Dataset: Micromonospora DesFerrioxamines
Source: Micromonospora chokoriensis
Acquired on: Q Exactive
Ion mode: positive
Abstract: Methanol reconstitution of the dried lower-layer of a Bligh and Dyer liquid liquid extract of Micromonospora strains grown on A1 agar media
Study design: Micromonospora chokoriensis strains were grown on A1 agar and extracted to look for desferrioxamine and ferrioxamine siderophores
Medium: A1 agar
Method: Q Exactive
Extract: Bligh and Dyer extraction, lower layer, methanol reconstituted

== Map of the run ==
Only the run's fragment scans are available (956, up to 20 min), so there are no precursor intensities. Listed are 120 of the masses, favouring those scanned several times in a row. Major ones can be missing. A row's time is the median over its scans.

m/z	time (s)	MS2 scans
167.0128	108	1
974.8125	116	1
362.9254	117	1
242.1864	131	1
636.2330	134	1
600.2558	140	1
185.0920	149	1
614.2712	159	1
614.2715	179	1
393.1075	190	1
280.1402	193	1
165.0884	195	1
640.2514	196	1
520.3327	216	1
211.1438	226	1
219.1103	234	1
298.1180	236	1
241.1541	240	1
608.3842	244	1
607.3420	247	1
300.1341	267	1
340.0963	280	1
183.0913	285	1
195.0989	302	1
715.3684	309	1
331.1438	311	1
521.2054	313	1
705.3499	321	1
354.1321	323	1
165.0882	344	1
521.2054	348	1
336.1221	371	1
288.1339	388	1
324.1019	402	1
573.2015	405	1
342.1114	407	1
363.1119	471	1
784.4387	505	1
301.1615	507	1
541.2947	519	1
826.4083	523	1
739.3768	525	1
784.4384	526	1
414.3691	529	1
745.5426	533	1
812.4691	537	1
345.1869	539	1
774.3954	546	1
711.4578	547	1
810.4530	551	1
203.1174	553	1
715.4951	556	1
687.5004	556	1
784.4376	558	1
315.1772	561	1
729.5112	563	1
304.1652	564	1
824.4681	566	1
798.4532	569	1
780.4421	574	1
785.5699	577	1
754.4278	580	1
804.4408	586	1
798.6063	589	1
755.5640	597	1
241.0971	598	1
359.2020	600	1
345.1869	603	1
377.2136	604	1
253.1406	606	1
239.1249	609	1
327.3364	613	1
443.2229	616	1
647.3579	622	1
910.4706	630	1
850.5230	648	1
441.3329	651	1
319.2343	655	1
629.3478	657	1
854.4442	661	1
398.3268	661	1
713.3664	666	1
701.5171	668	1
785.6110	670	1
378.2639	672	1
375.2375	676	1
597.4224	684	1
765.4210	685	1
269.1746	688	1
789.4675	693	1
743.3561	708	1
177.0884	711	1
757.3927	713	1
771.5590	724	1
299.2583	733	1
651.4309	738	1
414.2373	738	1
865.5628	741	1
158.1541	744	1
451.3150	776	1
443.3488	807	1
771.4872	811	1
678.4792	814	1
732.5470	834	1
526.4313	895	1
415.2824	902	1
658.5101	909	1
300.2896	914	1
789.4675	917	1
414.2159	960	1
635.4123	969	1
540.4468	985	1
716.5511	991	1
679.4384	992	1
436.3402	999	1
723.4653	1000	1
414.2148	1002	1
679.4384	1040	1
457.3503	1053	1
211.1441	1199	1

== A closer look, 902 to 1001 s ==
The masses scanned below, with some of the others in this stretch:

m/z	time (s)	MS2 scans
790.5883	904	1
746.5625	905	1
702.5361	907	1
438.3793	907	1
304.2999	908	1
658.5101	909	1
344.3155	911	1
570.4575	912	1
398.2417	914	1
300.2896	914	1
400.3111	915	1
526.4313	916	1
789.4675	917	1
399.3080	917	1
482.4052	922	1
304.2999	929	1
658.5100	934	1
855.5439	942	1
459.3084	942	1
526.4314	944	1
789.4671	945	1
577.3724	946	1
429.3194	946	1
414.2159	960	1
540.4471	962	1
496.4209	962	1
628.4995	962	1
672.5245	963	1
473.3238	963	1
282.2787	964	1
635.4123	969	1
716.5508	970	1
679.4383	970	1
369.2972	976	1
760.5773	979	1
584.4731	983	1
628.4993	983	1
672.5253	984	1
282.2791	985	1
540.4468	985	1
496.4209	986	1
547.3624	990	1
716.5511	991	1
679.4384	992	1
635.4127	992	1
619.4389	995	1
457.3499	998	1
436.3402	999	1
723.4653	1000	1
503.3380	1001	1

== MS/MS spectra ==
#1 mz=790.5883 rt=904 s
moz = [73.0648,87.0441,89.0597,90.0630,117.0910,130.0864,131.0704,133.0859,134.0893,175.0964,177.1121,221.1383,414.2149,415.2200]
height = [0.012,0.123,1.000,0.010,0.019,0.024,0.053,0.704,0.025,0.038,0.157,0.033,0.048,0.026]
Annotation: C39H84NO14+; most likely C39H80O14 as [M+NH4]+. No structure assigned. Confidence 0.75. Class: Organooxygen compounds.
Annotated peaks: m/z 87.0441 C4H7O2+; m/z 89.0597 C4H9O2+; m/z 131.0704 C6H11O3+; m/z 133.0859 C6H13O3+; m/z 177.1121 C8H17O4+

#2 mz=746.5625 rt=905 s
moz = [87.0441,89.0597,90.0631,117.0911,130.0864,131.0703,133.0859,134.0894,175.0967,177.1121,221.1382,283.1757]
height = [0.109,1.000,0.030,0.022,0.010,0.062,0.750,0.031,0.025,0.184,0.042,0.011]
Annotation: C37H80NO13+; most likely C37H76O13 as [M+NH4]+. No structure assigned. Confidence 0.89. Class: Organooxygen compounds.
Annotated peaks: m/z 87.0441 C4H7O2+; m/z 89.0597 C4H9O2+; m/z 131.0703 C6H11O3+; m/z 133.0859 C6H13O3+; m/z 177.1121 C8H17O4+; m/z 221.1382 C10H21O5+
Ranked candidates for C37H76O13 [M+NH4]+: CCCCCCCCCCCCCOCCOCCOCCOCCOCCOCCOCCOCCOCCOCCOCCOCCO 0.46; CC(C)CCCCCCCCCCOCCOCCOCCOCCOCCOCCOCCOCCOCCOCCOCCOCCO 0.04; something else 0.50

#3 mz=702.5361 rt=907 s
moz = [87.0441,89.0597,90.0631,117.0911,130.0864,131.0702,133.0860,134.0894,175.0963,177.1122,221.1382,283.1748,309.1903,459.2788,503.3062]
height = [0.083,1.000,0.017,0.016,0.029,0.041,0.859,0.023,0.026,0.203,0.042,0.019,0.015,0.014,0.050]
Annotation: Ion formula probably C35H76NO12+. Confidence 0.58.
Annotated peaks: m/z 87.0441 C4H7O2+; m/z 89.0597 C4H9O2+; m/z 131.0702 C6H11O3+; m/z 133.0860 C6H13O3+; m/z 177.1122 C8H17O4+; m/z 221.1382 C10H21O5+; m/z 503.3062 C22H47O12+
Ranked candidates for C35H72O12 [M+NH4]+: CCCCCCCCCCCCCOCCOCCOCCOCCOCCOCCOCCOCCOCCOCCOCCO 0.41; something else 0.59

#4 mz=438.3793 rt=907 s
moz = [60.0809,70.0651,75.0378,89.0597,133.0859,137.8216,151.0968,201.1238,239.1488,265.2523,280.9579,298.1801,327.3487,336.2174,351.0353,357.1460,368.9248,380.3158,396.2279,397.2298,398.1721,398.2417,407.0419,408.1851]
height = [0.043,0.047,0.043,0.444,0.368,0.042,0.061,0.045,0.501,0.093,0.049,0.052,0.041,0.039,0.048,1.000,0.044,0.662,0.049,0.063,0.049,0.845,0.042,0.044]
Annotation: Ion formula probably C23H52NO6+. The call may need more than this one scan.

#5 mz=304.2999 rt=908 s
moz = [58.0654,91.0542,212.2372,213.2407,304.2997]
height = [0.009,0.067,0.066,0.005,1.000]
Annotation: [M]+ of C21H38N: Benzododecinium, CCCCCCCCCCCC[N+](C)(C)Cc1ccccc1, or an isomer much like it. Confidence 0.94. Class: Benzene and substituted derivatives.
Annotated peaks: m/z 58.0654 C3H8N+; m/z 91.0542 C7H7+; m/z 212.2372 C14H30N+ loss of C7H8; m/z 304.2997 C21H38N+ precursor
Ranked candidates for C21H38N [M]+: Benzododecinium, CCCCCCCCCCCC[N+](C)(C)Cc1ccccc1 0.48; something else 0.52

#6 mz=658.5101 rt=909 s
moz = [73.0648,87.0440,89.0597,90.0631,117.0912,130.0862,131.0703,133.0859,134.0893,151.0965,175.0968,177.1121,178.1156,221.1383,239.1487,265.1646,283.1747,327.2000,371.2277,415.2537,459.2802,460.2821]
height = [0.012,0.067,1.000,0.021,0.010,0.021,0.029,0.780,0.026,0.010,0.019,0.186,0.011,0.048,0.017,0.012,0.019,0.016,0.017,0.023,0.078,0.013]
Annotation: C33H72NO11+; most likely C33H68O11 as [M+NH4]+. No structure assigned. Confidence 0.78. Class: Organooxygen compounds.
Annotated peaks: m/z 87.0440 C4H7O2+; m/z 89.0597 C4H9O2+; m/z 133.0859 C6H13O3+; m/z 177.1121 C8H17O4+; m/z 221.1383 C10H21O5+; m/z 459.2802 C20H43O11+
Ranked candidates for C33H68O11 [M+NH4]+: C13-Alcohol-10-ethoxylate, CCCCCCCCCCCCCOCCOCCOCCOCCOCCOCCOCCOCCOCCOCCO 0.23; CCCCCCCCCCCC(C)OCCOCCOCCOCCOCCOCCOCCOCCOCCOCCO 0.20; CC(C)CCCCCCCCCCOCCOCCOCCOCCOCCOCCOCCOCCOCCOCCO 0.05; something else 0.52

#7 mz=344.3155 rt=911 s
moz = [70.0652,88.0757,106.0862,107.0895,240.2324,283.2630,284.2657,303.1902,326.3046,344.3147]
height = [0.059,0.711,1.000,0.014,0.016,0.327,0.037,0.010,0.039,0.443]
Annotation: [M+H]+ of C20H41NO3; probably N,N-bis(2-hydroxyethyl)hexadecanamide, CCCCCCCCCCCCCCCC(=O)N(CCO)CCO or a near isomer. Confidence 0.78. Class: Fatty Acyls.
Annotated peaks: m/z 70.0652 C4H8N+; m/z 88.0757 C4H10NO+; m/z 106.0862 C4H12NO2+; m/z 283.2630 C18H35O2+ loss of C2H7NO; m/z 344.3147 C20H42NO3+ precursor

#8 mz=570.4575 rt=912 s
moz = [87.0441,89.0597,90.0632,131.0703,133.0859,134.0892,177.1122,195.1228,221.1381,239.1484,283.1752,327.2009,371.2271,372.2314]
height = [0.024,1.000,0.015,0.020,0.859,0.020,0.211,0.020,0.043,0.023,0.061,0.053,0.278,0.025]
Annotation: C29H64NO9+; most likely C29H60O9 as [M+NH4]+. No structure assigned. Confidence 0.96. Class: Organooxygen compounds.
Annotated peaks: m/z 89.0597 C4H9O2+; m/z 133.0859 C6H13O3+; m/z 177.1122 C8H17O4+; m/z 221.1381 C10H21O5+; m/z 283.1752 C12H27O7+; m/z 327.2009 C14H31O8+; m/z 371.2271 C16H35O9+
Ranked candidates for C29H60O9 [M+NH4]+: CCCCCCCCCCCC(C)OCCOCCOCCOCCOCCOCCOCCOCCO 0.26; CCCCCCCCCCCCCOCCOCCOCCOCCOCCOCCOCCOCCO 0.14; CCCCCCCCCCC(CC)OCCOCCOCCOCCOCCOCCOCCOCCO (in silico) 0.04; CCCCCCC(CCCCCC)OCCOCCOCCOCCOCCOCCOCCOCCO (in silico) 0.03; something else 0.53

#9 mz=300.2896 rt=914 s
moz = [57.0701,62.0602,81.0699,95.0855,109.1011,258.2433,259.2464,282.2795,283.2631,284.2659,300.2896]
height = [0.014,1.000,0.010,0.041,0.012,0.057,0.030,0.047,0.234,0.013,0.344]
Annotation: Level 2: Palmitoylethanolamide | C18H37NO2 | [M+H]+ | CCCCCCCCCCCCCCCC(=O)NCCO Shorthand NAE 16:0. Branching and double-bond position are not determined by this spectrum. (Carboximidic acids and derivatives).
Annotated peaks: m/z 57.0701 C4H9+; m/z 62.0602 C2H8NO+; m/z 81.0699 C6H9+; m/z 95.0855 C7H11+; m/z 109.1011 C8H13+; m/z 282.2795 C18H36NO+ loss of H2O; m/z 283.2631 C18H35O2+ loss of NH3; m/z 300.2896 C18H38NO2+ precursor

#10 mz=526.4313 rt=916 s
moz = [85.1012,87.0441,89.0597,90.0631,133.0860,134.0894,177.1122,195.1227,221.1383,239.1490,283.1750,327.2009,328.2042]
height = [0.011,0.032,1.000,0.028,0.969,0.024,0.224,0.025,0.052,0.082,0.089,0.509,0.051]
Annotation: C27H60NO8+; most likely C27H56O8 as [M+NH4]+. No structure assigned. Confidence 0.99. Class: Organooxygen compounds.
Annotated peaks: m/z 239.1490 C10H23O6+; m/z 283.1750 C12H27O7+; m/z 327.2009 C14H31O8+
Ranked candidates for C27H56O8 [M+NH4]+: CCCCCCCCCCCCCOCCOCCOCCOCCOCCOCCOCCO 0.19; CCCCCCCCCCCC(C)OCCOCCOCCOCCOCCOCCOCCO (in silico) 0.10; something else 0.71

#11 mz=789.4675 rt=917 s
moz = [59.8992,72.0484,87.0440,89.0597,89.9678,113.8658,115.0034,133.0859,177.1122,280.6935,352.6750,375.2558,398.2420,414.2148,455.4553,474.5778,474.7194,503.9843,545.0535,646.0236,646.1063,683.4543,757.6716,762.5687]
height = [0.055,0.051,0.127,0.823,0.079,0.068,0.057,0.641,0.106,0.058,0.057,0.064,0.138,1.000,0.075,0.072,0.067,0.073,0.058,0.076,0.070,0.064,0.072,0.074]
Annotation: Small ions: 133.0859 C6H13O3+, 89.0597 C4H9O2+, 87.0440 C4H7O2+. Commonly read as 133.0859 (polyethylene glycol unit), 89.0597 (polyethylene glycol unit), though other structures fit.

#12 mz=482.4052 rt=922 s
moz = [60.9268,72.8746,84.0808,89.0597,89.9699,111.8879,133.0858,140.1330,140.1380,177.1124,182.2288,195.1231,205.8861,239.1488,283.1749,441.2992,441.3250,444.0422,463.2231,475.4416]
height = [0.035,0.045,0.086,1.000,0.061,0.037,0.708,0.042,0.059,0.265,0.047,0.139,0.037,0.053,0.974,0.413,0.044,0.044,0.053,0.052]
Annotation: C25H56NO7+; most likely C25H52O7 as [M+NH4]+. No structure assigned. Confidence 0.89. Class: Organooxygen compounds.
Annotated peaks: m/z 195.1231 C8H19O5+; m/z 239.1488 C10H23O6+; m/z 283.1749 C12H27O7+
Ranked candidates for C25H52O7 [M+NH4]+: CCCCCCCCCCCCCOCCOCCOCCOCCOCCOCCO 0.28; CCCCCCCCCCCC(C)OCCOCCOCCOCCOCCOCCO (in silico) 0.06; something else 0.66

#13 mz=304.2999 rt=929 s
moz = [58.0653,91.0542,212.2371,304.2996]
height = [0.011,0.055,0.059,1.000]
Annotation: [M]+ of C21H38N: Benzododecinium, CCCCCCCCCCCC[N+](C)(C)Cc1ccccc1, or an isomer much like it. Confidence 0.95. Class: Benzene and substituted derivatives.
Annotated peaks: m/z 58.0653 C3H8N+; m/z 91.0542 C7H7+; m/z 212.2371 C14H30N+ loss of C7H8; m/z 304.2996 C21H38N+ precursor
Ranked candidates for C21H38N [M]+: Benzododecinium, CCCCCCCCCCCC[N+](C)(C)Cc1ccccc1 0.48; something else 0.52

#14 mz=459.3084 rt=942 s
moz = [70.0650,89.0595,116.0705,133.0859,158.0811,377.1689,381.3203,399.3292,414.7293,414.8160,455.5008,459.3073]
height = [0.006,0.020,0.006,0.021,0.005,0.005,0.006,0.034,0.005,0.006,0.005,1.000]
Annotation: Small ions: 158.0811 C7H12NO3+, 133.0859 C6H13O3+, 116.0705 C5H10NO2+, 89.0595 C4H9O2+, 70.0650 C4H8N+. Commonly read as 133.0859 (polyethylene glycol unit), 89.0595 (polyethylene glycol unit), 70.0650 (proline immonium), though other structures fit.

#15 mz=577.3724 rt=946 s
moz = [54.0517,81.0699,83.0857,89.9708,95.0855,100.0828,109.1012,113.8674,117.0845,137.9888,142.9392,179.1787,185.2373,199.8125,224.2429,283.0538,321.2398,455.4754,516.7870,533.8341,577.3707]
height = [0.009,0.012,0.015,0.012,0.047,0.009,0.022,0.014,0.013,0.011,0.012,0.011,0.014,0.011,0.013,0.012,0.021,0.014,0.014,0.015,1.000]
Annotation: Ion formula probably C33H53O8+.

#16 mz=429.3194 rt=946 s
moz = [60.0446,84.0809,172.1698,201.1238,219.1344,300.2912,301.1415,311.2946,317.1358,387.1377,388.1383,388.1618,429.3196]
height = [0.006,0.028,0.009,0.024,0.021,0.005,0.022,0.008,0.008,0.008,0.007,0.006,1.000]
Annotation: Small ions: 172.1698 C10H22NO+, 84.0809 C5H10N+, 60.0446 C2H6NO+. Commonly read as 84.0809 (lysine or pipecolate immonium), though other structures fit.

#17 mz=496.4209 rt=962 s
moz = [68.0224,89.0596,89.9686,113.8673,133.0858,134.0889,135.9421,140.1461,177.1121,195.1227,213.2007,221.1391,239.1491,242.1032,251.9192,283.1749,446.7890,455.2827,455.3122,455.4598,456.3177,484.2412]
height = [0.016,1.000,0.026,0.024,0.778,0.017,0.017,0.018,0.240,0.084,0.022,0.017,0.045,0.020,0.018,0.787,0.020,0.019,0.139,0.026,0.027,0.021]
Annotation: C26H58NO7+; most likely C26H54O7 as [M+NH4]+. No structure assigned. Confidence 0.91. Class: Organooxygen compounds.
Annotated peaks: m/z 195.1227 C8H19O5+; m/z 239.1491 C10H23O6+; m/z 283.1749 C12H27O7+

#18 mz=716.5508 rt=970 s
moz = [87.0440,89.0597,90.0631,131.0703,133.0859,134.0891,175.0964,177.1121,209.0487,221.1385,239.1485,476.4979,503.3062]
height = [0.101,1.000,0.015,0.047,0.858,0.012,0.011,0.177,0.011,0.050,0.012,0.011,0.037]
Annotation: C36H78NO12+; most likely C36H74O12 as [M+NH4]+. No structure assigned. Confidence 0.77. Class: Organooxygen compounds.
Annotated peaks: m/z 87.0440 C4H7O2+; m/z 89.0597 C4H9O2+; m/z 131.0703 C6H11O3+; m/z 133.0859 C6H13O3+; m/z 177.1121 C8H17O4+; m/z 221.1385 C10H21O5+
Ranked candidates for C36H74O12 [M+NH4]+: CCCCCCCCCCCCCCOCCOCCOCCOCCOCCOCCOCCOCCOCCOCCOCCO 0.46; something else 0.54

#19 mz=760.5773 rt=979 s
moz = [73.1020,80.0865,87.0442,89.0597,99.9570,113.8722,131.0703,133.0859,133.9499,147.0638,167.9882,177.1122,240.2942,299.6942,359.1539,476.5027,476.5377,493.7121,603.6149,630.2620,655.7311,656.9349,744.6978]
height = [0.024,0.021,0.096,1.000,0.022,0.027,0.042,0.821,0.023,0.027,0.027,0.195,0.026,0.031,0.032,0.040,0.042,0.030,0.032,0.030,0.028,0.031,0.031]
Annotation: Tentatively CCCCCCCCCCCCCCOCCOCCOCCOCCOCCOCCOCCOCCOCCOCCOCCOCCO or a related isomer (C38H78O13, [M+NH4]+). Confidence 0.63. Class: Organooxygen compounds.
Annotated peaks: m/z 87.0442 C4H7O2+; m/z 89.0597 C4H9O2+; m/z 131.0703 C6H11O3+; m/z 133.0859 C6H13O3+; m/z 177.1122 C8H17O4+

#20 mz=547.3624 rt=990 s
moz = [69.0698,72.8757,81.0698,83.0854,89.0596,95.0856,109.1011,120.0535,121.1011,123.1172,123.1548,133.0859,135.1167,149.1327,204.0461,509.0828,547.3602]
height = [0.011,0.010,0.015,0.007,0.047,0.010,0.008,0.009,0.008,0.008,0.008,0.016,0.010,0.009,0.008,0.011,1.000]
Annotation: Ion formula probably C32H51O7+. Confidence 0.54.
Annotated peaks: m/z 69.0698 C5H9+; m/z 81.0698 C6H9+; m/z 83.0854 C6H11+; m/z 95.0856 C7H11+; m/z 109.1011 C8H13+; m/z 121.1011 C9H13+; m/z 123.1172 C9H15+; m/z 135.1167 C10H15+; m/z 149.1327 C11H17+; m/z 547.3602 C32H51O7+ precursor

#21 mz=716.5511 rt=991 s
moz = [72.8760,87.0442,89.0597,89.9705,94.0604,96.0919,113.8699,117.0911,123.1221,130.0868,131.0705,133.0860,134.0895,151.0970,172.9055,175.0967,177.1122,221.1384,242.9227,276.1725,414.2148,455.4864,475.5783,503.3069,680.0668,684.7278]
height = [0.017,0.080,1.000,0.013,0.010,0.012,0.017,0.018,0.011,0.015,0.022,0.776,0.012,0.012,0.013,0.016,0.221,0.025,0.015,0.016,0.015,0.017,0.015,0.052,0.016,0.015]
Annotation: C36H78NO12+; most likely C36H74O12 as [M+NH4]+. No structure assigned. Confidence 0.76. Class: Organooxygen compounds.
Annotated peaks: m/z 87.0442 C4H7O2+; m/z 89.0597 C4H9O2+; m/z 133.0860 C6H13O3+; m/z 177.1122 C8H17O4+; m/z 503.3069 C22H47O12+
Ranked candidates for C36H74O12 [M+NH4]+: CCCCCCCCCCCCCCOCCOCCOCCOCCOCCOCCOCCOCCOCCOCCOCCO 0.46; something else 0.54

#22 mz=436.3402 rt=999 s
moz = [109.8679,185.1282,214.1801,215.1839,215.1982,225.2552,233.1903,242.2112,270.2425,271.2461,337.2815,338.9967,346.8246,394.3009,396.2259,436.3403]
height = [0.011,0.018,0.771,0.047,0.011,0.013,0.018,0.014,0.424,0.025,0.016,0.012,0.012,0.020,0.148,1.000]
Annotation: Tentative formulas, best first: C26H46NO4+, score 0.27.

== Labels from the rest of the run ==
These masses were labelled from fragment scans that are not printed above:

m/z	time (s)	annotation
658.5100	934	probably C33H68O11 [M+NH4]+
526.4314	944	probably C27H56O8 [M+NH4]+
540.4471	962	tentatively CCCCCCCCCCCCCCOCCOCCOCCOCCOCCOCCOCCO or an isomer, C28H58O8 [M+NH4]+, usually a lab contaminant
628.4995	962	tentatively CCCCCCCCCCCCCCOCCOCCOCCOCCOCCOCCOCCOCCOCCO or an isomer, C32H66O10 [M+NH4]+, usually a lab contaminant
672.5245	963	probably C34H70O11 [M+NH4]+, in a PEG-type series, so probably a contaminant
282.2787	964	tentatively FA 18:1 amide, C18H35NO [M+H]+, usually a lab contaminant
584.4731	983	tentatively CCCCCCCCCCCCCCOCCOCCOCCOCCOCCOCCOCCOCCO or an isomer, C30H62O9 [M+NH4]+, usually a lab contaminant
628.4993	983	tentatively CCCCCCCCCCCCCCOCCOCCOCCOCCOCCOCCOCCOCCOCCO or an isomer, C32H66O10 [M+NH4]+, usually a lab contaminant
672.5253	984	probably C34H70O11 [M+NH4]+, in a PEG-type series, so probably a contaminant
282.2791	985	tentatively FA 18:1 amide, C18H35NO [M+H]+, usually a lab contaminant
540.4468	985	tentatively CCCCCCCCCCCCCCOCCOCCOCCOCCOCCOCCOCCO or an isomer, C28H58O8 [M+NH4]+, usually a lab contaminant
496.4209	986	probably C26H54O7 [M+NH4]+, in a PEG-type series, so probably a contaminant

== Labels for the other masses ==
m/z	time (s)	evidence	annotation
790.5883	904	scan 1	probably C39H80O14 [M+NH4]+
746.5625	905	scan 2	probably C37H76O13 [M+NH4]+
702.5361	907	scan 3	tentatively C35H76NO12+
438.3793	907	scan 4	tentatively C23H52NO6+
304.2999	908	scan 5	Benzododecinium or an isomer, C21H38N [M]+, usually a lab contaminant
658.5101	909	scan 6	probably C33H68O11 [M+NH4]+
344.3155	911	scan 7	likely N,N-bis(2-hydroxyethyl)hexadecanamide or an isomer, C20H41NO3 [M+H]+, usually a lab contaminant
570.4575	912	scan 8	probably C29H60O9 [M+NH4]+
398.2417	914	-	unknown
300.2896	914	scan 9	putatively Palmitoylethanolamide or an isomer, C18H37NO2 [M+H]+
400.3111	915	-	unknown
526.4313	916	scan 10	probably C27H56O8 [M+NH4]+
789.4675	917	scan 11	unknown
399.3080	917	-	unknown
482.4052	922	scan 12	probably C25H52O7 [M+NH4]+
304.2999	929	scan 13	Benzododecinium or an isomer, C21H38N [M]+, usually a lab contaminant
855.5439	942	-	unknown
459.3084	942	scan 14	unknown
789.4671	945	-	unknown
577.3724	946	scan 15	tentatively C33H53O8+
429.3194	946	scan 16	unknown
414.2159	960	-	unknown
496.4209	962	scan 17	probably C26H54O7 [M+NH4]+, in a PEG-type series, so probably a contaminant
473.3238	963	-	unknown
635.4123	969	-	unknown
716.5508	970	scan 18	probably C36H74O12 [M+NH4]+, in a PEG-type series, so probably a contaminant
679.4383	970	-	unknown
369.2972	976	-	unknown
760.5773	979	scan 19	tentatively CCCCCCCCCCCCCCOCCOCCOCCOCCOCCOCCOCCOCCOCCOCCOCCOCCO or an isomer, C38H78O13 [M+NH4]+, usually a lab contaminant
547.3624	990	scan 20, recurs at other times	tentatively C32H51O7+ (perhaps background, or a peak's tail)
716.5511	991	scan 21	probably C36H74O12 [M+NH4]+, in a PEG-type series, so probably a contaminant
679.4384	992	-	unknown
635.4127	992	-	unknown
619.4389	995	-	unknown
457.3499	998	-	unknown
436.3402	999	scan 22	unknown
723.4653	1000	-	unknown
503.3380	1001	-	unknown